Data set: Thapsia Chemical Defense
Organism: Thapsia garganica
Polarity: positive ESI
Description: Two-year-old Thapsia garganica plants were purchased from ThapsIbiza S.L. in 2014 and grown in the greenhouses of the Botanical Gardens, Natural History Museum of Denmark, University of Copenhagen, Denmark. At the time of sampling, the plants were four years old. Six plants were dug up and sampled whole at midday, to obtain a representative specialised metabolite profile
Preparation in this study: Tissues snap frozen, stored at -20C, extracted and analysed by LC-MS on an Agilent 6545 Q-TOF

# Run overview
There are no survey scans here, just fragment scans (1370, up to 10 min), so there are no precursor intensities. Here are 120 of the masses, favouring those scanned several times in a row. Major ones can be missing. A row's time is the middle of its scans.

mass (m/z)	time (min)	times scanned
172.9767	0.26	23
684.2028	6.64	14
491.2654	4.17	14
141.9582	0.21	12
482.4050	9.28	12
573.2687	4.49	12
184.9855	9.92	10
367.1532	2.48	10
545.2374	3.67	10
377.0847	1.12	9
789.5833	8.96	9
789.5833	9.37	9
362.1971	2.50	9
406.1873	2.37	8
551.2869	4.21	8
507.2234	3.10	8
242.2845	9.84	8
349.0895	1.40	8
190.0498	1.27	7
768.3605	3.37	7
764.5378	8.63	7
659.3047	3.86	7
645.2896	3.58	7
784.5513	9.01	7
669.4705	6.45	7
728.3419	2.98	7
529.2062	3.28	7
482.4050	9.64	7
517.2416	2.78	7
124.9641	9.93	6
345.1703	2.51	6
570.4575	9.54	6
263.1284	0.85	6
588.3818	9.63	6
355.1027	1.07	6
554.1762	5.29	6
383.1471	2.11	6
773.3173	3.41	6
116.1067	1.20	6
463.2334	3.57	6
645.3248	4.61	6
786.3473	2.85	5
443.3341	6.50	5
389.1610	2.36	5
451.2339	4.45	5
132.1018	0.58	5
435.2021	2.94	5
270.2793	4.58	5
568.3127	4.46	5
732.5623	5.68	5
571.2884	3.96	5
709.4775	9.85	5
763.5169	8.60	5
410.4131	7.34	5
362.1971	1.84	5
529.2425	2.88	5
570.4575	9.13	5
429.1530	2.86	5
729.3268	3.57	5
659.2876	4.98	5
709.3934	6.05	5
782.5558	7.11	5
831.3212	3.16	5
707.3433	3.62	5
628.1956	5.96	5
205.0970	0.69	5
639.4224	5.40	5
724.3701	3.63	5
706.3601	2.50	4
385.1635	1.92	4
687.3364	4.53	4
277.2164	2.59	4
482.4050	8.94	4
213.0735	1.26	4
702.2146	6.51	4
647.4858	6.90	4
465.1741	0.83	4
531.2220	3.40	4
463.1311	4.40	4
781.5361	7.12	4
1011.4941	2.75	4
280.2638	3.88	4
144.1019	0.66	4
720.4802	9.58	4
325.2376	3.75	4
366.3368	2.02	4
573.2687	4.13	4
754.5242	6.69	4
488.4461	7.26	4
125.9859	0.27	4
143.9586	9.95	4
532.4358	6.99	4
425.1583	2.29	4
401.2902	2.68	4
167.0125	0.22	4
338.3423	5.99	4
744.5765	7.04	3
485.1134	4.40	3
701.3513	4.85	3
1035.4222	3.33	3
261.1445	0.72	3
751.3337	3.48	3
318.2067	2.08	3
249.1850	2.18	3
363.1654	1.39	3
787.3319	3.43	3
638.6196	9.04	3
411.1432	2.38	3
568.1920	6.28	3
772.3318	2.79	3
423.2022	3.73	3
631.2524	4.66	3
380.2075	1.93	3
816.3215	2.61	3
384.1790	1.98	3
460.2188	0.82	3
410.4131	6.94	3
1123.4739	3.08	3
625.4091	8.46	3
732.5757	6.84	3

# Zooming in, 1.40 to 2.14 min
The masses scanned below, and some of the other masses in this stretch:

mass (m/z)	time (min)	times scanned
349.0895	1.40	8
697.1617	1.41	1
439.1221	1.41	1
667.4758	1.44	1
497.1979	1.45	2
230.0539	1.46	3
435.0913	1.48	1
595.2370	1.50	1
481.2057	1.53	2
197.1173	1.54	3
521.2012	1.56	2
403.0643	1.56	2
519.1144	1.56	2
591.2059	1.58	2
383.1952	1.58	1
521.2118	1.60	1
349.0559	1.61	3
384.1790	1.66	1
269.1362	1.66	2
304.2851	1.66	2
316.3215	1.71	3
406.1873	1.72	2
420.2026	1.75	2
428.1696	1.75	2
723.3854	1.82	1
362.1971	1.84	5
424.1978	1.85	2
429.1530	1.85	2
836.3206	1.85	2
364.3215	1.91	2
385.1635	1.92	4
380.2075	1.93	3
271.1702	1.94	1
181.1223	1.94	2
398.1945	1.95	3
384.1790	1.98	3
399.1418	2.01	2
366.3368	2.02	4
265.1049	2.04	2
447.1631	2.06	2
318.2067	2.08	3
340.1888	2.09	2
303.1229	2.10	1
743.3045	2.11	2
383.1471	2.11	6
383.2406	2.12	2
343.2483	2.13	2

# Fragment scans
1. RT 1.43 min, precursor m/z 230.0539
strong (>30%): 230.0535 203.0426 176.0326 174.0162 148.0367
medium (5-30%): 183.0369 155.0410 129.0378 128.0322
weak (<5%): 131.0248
Level 2: Flonicamid | C9H6F3N3O | [M+H]+ | N#CCNC(=O)c1cnccc1C(F)(F)F Isomers are not excluded.
Fragment ions:
  230.0535 C9H7F3N3O+ precursor
  203.0426 C8H6F3N2O+ loss of HCN
  183.0369 C8H5F2N2O+ loss of CH2FN
  176.0326 C7H5F3NO+ (piece *C(=O)c1cnccc1C(F)(F)F)
  174.0162 C7H3F3NO+ (piece *C(=O)c1cnccc1C(F)(F)F)
  155.0410 C7H5F2N2+ loss of C2H2FNO
  148.0367 C6H5F3N+ (piece *c1cnccc1C(F)(F)F)

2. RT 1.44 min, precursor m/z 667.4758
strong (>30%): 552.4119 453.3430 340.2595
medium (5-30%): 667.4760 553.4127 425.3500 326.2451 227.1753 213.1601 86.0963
Tentative composition C34H63N6O7+. Confidence 0.55.
Fragment ions:
  667.4760 C34H63N6O7+ precursor
  552.4119 C29H54N5O5+
  453.3430 C24H45N4O4+
  340.2595 C18H34N3O3+
  227.1753 C12H23N2O2+
  213.1601 C11H21N2O2+
  86.0963 C5H12N+

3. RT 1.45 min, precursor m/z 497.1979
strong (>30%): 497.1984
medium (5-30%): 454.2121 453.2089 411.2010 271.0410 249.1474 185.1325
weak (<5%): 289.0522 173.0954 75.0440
Tentative composition C22H34NaO11+. Confidence 0.55.
Fragment ions:
  497.1984 C22H34NaO11+ precursor
  453.2089 C21H34NaO9+ loss of CO2
  411.2010 C21H31O8+ loss of CH3NaO3
  289.0522 C9H14NaO9+
  271.0410 C9H12NaO8+
  249.1474 C15H21O3+
  185.1325 C14H17+
  173.0954 C12H13O+
  75.0440 C3H7O2+

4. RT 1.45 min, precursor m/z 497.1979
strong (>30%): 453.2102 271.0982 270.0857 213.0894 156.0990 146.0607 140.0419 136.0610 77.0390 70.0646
Small ions: 77.0390 C6H5+, 70.0646 C4H8N+. Often a marker: 70.0646 (proline immonium); isomers are possible.

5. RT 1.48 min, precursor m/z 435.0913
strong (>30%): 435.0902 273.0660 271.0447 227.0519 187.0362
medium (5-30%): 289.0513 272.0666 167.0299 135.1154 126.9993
C18H20NaO11+; most likely C18H20O11 as [M+Na]+. No structure assigned. Confidence 0.94.
Fragment ions:
  435.0902 C18H20NaO11+ precursor
  289.0513 C9H14NaO9+
  271.0447 C11H11O8+
  227.0519 C8H12NaO6+
  187.0362 C9H8NaO3+
  167.0299 C6H8NaO4+
  135.1154 C10H15+
  126.9993 C3H4NaO4+

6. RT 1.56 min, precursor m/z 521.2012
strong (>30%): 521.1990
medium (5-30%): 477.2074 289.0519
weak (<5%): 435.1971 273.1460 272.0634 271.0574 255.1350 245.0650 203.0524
C24H34NaO11+; most likely C24H34O11 as [M+Na]+. No structure assigned. Confidence 0.94.
Fragment ions:
  521.1990 C24H34NaO11+ precursor
  477.2074 C23H34NaO9+ loss of CO2
  435.1971 C21H32NaO8+ loss of C3H2O3
  289.0519 C9H14NaO9+
  255.1350 C15H20NaO2+
  245.0650 C10H13O7+
  203.0524 C6H12NaO6+

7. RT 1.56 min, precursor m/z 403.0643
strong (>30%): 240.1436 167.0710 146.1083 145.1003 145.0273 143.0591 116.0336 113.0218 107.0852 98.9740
C17H16NaO10+; most likely C17H16O10 as [M+Na]+. No structure assigned. This scan alone may not settle the call. Confidence 0.91.
Fragment ions:
  167.0710 C9H11O3+
  146.1083 C11H14+•
  145.1003 C11H13+
  145.0273 C9H5O2+
  113.0218 C5H5O3+
  107.0852 C8H11+

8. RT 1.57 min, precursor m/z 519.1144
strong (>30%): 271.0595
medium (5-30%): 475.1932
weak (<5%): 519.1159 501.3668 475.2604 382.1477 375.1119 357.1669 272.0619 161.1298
Tentative composition C24H23O13+. Confidence 0.77.
Ranked candidates:
  Pelargonidin 3-O-(6-O-malonyl-glucoside), O=C(O)CC(=O)OCC1OC(Oc2cc3c(O)cc(O)cc3[o+]c2-c2ccc(O)cc2)C(O)C(O)C1O as [M]+ (19%)
  Malonylgenistin, O=C(O)CC(=O)OCC1OC(Oc2cc(O)c3c(=O)c(-c4ccc(O)cc4)coc3c2)C(O)C(O)C1O as [M+H]+ (3%)
  not listed (78%)
Fragment ions:
  519.1159 C24H23O13+ precursor
  271.0595 C15H11O5+

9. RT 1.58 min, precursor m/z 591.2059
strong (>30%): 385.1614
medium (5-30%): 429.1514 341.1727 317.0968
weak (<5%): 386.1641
Tentative composition C27H36NaO13+. This ion alone may not settle the call. Confidence 0.65.
Fragment ions:
  429.1514 C21H26NaO8+

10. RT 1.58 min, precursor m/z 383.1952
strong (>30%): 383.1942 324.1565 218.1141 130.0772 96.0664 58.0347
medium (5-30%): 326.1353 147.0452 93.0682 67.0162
No annotation.

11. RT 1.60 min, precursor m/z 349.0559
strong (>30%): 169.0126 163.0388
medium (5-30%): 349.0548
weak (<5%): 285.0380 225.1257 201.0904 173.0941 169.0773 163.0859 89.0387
C16H13O9+; most likely C16H12O9 as [M+H]+. No structure assigned. Confidence 0.88.
Fragment ions:
  349.0548 C16H13O9+ precursor
  169.0126 C7H5O5+
  163.0388 C9H7O3+

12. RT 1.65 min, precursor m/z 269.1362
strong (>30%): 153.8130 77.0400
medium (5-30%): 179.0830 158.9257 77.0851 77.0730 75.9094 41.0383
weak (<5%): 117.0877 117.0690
Tentative composition C12H22NaO5+. This ion alone may not settle the call.

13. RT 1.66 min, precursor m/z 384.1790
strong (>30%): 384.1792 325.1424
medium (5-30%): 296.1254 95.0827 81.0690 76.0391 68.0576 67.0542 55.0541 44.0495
Small ions: 76.0391 C2H6NO2+, 67.0542 C5H7+, 55.0541 C4H7+, 44.0495 C2H6N+.

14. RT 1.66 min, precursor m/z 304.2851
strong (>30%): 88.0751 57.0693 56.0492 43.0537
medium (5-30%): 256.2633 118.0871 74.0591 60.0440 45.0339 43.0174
The ion is C17H38NO3+. Confidence 0.98.
Ranked candidates:
  dodecyl-bis(2-hydroxyethyl)-(hydroxymethyl)azanium, CCCCCCCCCCCC[N+](CO)(CCO)CCO as [M]+ (18%)
  N,N-bis(2-hydroxyethyl)tridecan-1-amine oxide, CCCCCCCCCCCCC[N+]([O-])(CCO)CCO as [M+H]+ (5%)
  CCCCCCCCCCCCO[N+](C)(CCO)CCO as [M]+ (in silico) (4%)
  not listed (73%)
Fragment ions:
  256.2633 C16H34NO+ loss of CH4O2
  88.0751 C4H10NO+
  74.0591 C3H8NO+
  60.0440 C2H6NO+
  57.0693 C4H9+
  56.0492 C3H6N+
  45.0339 C2H5O+
  43.0537 C3H7+
  43.0174 C2H3O+

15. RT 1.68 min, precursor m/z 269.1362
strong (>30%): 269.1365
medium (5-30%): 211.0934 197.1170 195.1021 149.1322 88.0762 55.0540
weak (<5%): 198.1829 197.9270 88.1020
Tentative composition C12H22NaO5+. This ion alone may not settle the call. Confidence 0.73.
Fragment ions:
  269.1365 C12H22NaO5+ precursor
  211.0934 C9H16NaO4+ loss of C3H6O
  197.1170 C11H17O3+
  195.1021 C11H15O3+
  149.1322 C11H17+
  55.0540 C4H7+

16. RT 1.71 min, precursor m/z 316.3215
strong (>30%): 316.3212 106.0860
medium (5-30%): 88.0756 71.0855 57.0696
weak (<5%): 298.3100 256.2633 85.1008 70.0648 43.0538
The ion is C19H42NO2+. Confidence 1.00.
Fragment ions:
  316.3212 C19H42NO2+ precursor
  256.2633 C16H34NO+ loss of C3H8O
  85.1008 C6H13+
  71.0855 C5H11+
  57.0696 C4H9+
  43.0538 C3H7+

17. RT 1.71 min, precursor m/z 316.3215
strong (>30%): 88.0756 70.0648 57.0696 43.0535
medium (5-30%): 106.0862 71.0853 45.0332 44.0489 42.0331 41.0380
C19H42NO2+; most likely C19H41NO2 as [M+H]+. No structure assigned. Confidence 0.94.
Ranked candidates for C19H41NO2 [M+H]+:
  2-[2-hydroxyethyl(pentadecyl)amino]ethanol, CCCCCCCCCCCCCCCN(CCO)CCO (44%)
  2-[2-hydroxyethyl(13-methyltetradecyl)amino]ethanol, CC(C)CCCCCCCCCCCCN(CCO)CCO (4%)
  not listed (52%)
Fragment ions:
  106.0862 C4H12NO2+
  88.0756 C4H10NO+
  71.0853 C5H11+
  70.0648 C4H8N+
  57.0696 C4H9+
  45.0332 C2H5O+
  44.0489 C2H6N+
  43.0535 C3H7+
  42.0331 C2H4N+
  41.0380 C3H5+

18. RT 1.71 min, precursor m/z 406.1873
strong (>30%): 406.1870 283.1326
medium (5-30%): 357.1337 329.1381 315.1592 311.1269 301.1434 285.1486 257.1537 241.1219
Tentative composition C21H28NO7+. Confidence 0.63.
Ranked candidates for C21H24O7 [M+NH4]+:
  Basiliolide B, C=CC1(C)CCC2C(C)(C(=O)OC)C3C=C4C=C(OC)OC(=O)C1C42OC3=O (29%)
  COC(=O)C1C2C3(CCC(OC(C)=O)C2(C)C(=O)O3)C2=CCC3CC21CC3=O (13%)
  not listed (58%)
Fragment ions:
  406.1870 C21H28NO7+ precursor
  357.1337 C20H21O6+
  329.1381 C19H21O5+ loss of C2H7NO2
  315.1592 C19H23O4+ loss of C2H5NO3
  311.1269 C19H19O4+
  301.1434 C18H21O4+
  285.1486 C18H21O3+
  283.1326 C18H19O3+
  257.1537 C17H21O2+
  241.1219 C16H17O2+

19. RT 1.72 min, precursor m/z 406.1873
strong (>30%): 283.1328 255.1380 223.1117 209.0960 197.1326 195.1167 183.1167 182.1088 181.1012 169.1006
Reads as calcium adduct ion (CaC17H34O8+). Confidence 0.76.

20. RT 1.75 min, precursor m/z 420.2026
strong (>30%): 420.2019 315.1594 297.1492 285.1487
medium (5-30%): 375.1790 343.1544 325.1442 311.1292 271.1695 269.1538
Tentative composition C22H30NO7+. Confidence 0.69.
Fragment ions:
  420.2019 C22H30NO7+ precursor
  375.1790 C21H27O6+ loss of CH3NO
  343.1544 C20H23O5+ loss of C2H7NO2
  325.1442 C20H21O4+
  315.1594 C19H23O4+
  311.1292 C19H19O4+
  297.1492 C19H21O3+
  285.1487 C18H21O3+
  271.1695 C18H23O2+
  269.1538 C18H21O2+

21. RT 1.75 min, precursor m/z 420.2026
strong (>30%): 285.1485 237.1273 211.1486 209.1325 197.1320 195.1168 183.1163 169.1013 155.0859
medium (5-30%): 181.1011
C22H30NO7+; most likely C22H26O7 as [M+NH4]+. No structure assigned. Confidence 0.91.
Ranked candidates for C22H26O7 [M+NH4]+:
  C=C1CC23CC1CCC2C12OC(=O)C(C)(C4OC4C1OC(C)=O)C2C3C(=O)OC (6%)
  C=C1CC23CC1(OC(C)=O)CCC2C12CCC(=O)C(C)(C(=O)O1)C2C3C(=O)OC (6%)
  not listed (88%)
Fragment ions:
  285.1485 C18H21O3+
  237.1273 C17H17O+
  211.1486 C16H19+
  209.1325 C16H17+
  197.1320 C15H17+
  195.1168 C15H15+
  183.1163 C14H15+
  181.1011 C14H13+
  169.1013 C13H13+
  155.0859 C12H11+

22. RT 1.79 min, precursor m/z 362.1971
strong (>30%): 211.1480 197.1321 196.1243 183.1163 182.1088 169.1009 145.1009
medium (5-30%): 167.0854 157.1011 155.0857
Reads as calcium adduct ion (CaC16H34O6+). Confidence 0.69.

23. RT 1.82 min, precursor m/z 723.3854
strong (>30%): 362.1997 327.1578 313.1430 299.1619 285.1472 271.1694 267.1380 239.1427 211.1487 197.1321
No annotation.

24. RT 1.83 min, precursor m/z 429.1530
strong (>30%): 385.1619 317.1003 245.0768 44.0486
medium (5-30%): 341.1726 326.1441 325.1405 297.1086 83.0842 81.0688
Tentative composition C21H26NaO8+. This scan alone may not settle the call. Confidence 0.74.
Fragment ions:
  385.1619 C20H26NaO6+ loss of CO2
  297.1086 C16H18NaO4+
  245.0768 C12H14NaO4+
  83.0842 C6H11+
  81.0688 C6H9+

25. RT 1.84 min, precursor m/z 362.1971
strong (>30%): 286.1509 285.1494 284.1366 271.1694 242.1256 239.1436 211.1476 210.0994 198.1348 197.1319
C20H28NO5+; most likely C20H24O5 as [M+NH4]+. No structure assigned. Confidence 0.92.
Fragment ions:
  285.1494 C18H21O3+ loss of C2H7NO2
  271.1694 C18H23O2+ loss of C2H5NO3
  239.1436 C17H19O+
  211.1476 C16H19+
  197.1319 C15H17+

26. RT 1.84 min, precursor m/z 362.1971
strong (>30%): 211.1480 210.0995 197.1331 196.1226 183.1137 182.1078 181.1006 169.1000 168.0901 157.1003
Reads as calcium adduct ion (CaC16H34O6+). Confidence 0.69.

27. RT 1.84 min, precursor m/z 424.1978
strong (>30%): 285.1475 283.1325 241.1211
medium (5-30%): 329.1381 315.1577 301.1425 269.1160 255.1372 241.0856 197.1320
Reads as metal adduct ion. Confidence 0.78.

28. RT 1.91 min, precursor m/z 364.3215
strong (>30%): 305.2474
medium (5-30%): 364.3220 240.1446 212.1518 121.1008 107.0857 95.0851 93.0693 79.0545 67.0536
Tentative composition C23H42NO2+. Confidence 0.84.
Fragment ions:
  364.3220 C23H42NO2+ precursor
  305.2474 C20H33O2+ loss of C3H9N
  121.1008 C9H13+
  107.0857 C8H11+
  95.0851 C7H11+
  93.0693 C7H9+
  79.0545 C6H7+
  67.0536 C5H7+

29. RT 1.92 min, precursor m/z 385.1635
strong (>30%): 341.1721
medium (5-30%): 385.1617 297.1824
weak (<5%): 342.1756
Tentative composition C20H26NaO6+. This scan alone may not settle the call. Confidence 0.82.
Fragment ions:
  385.1617 C20H26NaO6+ precursor
  341.1721 C19H26NaO4+ loss of CO2

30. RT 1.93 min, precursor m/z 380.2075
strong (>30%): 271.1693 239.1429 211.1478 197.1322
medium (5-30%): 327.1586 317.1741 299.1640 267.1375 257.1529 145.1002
C20H30NO6+; most likely C20H26O6 as [M+NH4]+. No structure assigned. Confidence 0.78.
Fragment ions:
  327.1586 C20H23O4+ loss of 2 H2O + NH3
  317.1741 C19H25O4+ loss of CH5NO2
  299.1640 C19H23O3+
  271.1693 C18H23O2+
  267.1375 C18H19O2+
  257.1529 C17H21O2+
  239.1429 C17H19O+
  211.1478 C16H19+
  197.1322 C15H17+
  145.1002 C11H13+

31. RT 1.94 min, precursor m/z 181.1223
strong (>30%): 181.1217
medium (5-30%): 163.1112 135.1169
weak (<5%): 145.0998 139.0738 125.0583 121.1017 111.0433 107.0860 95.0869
Level 2: Dihydroactinidiolide | C11H16O2 | [M+H]+ | CC1(C)CCCC2(C)OC(=O)C=C12.
Fragment ions:
  181.1217 C11H17O2+ precursor
  163.1112 C11H15O+ loss of H2O
  145.0998 C11H13+ loss of 2 H2O
  139.0738 C8H11O2+ loss of C3H6
  135.1169 C10H15+ loss of CH2O2
  125.0583 C7H9O2+ loss of C4H8
  121.1017 C9H13+ loss of C2H4O2
  111.0433 C6H7O2+ loss of C5H10
  107.0860 C8H11+ loss of C3H6O2

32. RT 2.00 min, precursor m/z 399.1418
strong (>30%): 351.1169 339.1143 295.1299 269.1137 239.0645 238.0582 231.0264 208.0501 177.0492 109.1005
Tentative composition C20H24NaO7+. This scan alone may not settle the call. Confidence 0.69.
Fragment ions:
  351.1169 C19H20NaO5+ loss of CH4O2
  269.1137 C15H18NaO3+
  238.0582 C13H11NaO3+•
  109.1005 C8H13+

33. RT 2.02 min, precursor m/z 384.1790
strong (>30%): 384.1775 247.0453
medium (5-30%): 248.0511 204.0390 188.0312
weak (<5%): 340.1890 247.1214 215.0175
C20H27NNaO5+; most likely C20H27NO5 as [M+Na]+. No structure assigned. Confidence 0.73.
Fragment ions:
  384.1775 C20H27NNaO5+ precursor
  340.1890 C19H27NNaO3+ loss of CO2
  204.0390 C9H9NaO4+•
  188.0312 C8H7NNaO3+

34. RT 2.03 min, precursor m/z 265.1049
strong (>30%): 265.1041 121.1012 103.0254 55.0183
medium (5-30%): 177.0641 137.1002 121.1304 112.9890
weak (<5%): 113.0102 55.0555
Tentative composition C12H18NaO5+. This scan alone may not settle the call.

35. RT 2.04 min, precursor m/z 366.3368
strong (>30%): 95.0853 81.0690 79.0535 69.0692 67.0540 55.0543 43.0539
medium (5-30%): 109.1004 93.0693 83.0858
C23H44NO2+; most likely C23H44NO2 as [M]+. No structure assigned. Confidence 0.72.
Fragment ions:
  109.1004 C8H13+
  95.0853 C7H11+
  93.0693 C7H9+
  83.0858 C6H11+
  81.0690 C6H9+
  79.0535 C6H7+
  69.0692 C5H9+
  67.0540 C5H7+
  55.0543 C4H7+
  43.0539 C3H7+

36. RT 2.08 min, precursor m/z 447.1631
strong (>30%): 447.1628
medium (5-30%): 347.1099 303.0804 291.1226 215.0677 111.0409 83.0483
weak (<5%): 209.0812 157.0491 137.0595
C21H28NaO9+; most likely C21H28O9 as [M+Na]+. No structure assigned. Confidence 0.87.
Ranked candidates for C21H28O9 [M+Na]+:
  CC=C(C)C(=O)OC(c1cc(OC)c2c(c1)OCO2)C(C)OC(=O)C(C)(O)C(C)O (in silico) (16%)
  not listed (84%)
Fragment ions:
  447.1628 C21H28NaO9+ precursor
  291.1226 C16H19O5+
  215.0677 C11H12NaO3+
  209.0812 C11H13O4+
  157.0491 C7H9O4+
  137.0595 C8H9O2+
  111.0409 C4H8NaO2+
  83.0483 C5H7O+

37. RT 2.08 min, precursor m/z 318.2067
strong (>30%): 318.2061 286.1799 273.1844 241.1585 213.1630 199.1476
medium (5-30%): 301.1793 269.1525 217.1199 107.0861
The ion is C19H28NO3+. Confidence 0.98.
Fragment ions:
  318.2061 C19H28NO3+ precursor
  301.1793 C19H25O3+ loss of NH3
  286.1799 C18H24NO2+ loss of CH4O
  273.1844 C18H25O2+ loss of CH3NO
  269.1525 C18H21O2+
  241.1585 C17H21O+ loss of C2H7NO2
  213.1630 C16H21+
  199.1476 C15H19+
  107.0861 C8H11+

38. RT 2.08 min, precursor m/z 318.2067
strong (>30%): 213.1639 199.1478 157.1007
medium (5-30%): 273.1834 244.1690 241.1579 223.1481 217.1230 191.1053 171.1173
Tentative composition C19H28NO3+. Confidence 0.86.
Fragment ions:
  273.1834 C18H25O2+ loss of CH3NO
  244.1690 C16H22NO+ loss of C3H6O2
  241.1579 C17H21O+ loss of C2H7NO2
  223.1481 C17H19+
  217.1230 C14H17O2+
  213.1639 C16H21+
  199.1478 C15H19+
  191.1053 C12H15O2+
  171.1173 C13H15+
  157.1007 C12H13+

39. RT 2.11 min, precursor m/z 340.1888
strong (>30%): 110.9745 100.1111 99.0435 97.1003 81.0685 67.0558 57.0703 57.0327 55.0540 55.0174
C19H27NNaO3+; most likely C19H27NO3 as [M+Na]+. No structure assigned. This ion alone may not settle the call. Confidence 0.77.
Fragment ions:
  100.1111 C6H14N+
  99.0435 C5H7O2+
  97.1003 C7H13+
  81.0685 C6H9+
  57.0703 C4H9+
  57.0327 C3H5O+
  55.0540 C4H7+
  55.0174 C3H3O+

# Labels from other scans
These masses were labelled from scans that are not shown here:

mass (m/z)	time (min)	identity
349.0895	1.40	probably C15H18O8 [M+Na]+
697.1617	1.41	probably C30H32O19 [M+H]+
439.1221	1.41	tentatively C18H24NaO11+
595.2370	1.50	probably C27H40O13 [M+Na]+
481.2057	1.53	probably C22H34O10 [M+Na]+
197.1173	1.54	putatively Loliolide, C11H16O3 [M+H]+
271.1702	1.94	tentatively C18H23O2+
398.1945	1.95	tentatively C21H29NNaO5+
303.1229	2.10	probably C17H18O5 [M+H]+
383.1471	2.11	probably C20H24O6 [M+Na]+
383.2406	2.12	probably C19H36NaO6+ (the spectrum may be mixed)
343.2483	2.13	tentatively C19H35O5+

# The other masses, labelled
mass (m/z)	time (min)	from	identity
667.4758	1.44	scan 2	tentatively C34H63N6O7+
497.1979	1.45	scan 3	tentatively C22H34NaO11+
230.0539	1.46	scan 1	putatively Flonicamid, C9H6F3N3O [M+H]+
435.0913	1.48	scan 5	probably C18H20O11 [M+Na]+
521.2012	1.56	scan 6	probably C24H34O11 [M+Na]+
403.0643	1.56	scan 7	probably C17H16O10 [M+Na]+
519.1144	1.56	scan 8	tentatively C24H23O13+
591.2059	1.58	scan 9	tentatively C27H36NaO13+
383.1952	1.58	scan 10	unlabelled
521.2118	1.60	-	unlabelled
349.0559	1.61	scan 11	probably C16H12O9 [M+H]+
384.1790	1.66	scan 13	unlabelled
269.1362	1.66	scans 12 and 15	tentatively C12H22NaO5+
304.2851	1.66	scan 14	C17H38NO3+
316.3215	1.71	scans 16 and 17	probably C19H41NO2 [M+H]+
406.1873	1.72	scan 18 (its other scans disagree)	tentatively C21H28NO7+
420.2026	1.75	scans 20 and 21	probably C22H26O7 [M+NH4]+
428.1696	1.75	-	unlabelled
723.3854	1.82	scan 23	unlabelled
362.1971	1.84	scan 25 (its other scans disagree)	probably C20H24O5 [M+NH4]+
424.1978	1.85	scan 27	probably a metal adduct ion
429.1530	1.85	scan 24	tentatively C21H26NaO8+
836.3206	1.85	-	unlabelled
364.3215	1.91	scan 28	tentatively C23H42NO2+
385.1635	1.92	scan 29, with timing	probably [M+Na]+ of the molecule that gives 380.2075 (C20H26O6)
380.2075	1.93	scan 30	probably C20H26O6 [M+NH4]+
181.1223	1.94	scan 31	putatively Dihydroactinidiolide, C11H16O2 [M+H]+
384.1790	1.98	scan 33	probably C20H27NO5 [M+Na]+
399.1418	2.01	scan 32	tentatively C20H24NaO7+
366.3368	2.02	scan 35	probably C23H44NO2 [M]+
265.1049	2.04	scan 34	tentatively C12H18NaO5+
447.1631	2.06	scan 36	probably C21H28O9 [M+Na]+
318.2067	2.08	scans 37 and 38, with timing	probably [M+H]+ of the molecule that gives 340.1888 (C19H27NO3)
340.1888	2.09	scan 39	probably C19H27NO3 [M+Na]+
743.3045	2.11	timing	probably [2M+Na]+ of the molecule that gives 383.1471 (C20H24O6)

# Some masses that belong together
- At 1.93 min, 2 masses probably come from one molecule, C20H26O6: 380.2075 [M+NH4]+ and 385.1635 [M+Na]+.
- At 2.09 min, 2 masses probably come from one molecule, C19H27NO3: 340.1888 [M+Na]+ and 318.2067 [M+H]+.
- At 2.11 min, 2 masses probably come from one molecule, C20H24O6: 383.1471 [M+Na]+ and 743.3045 [2M+Na]+.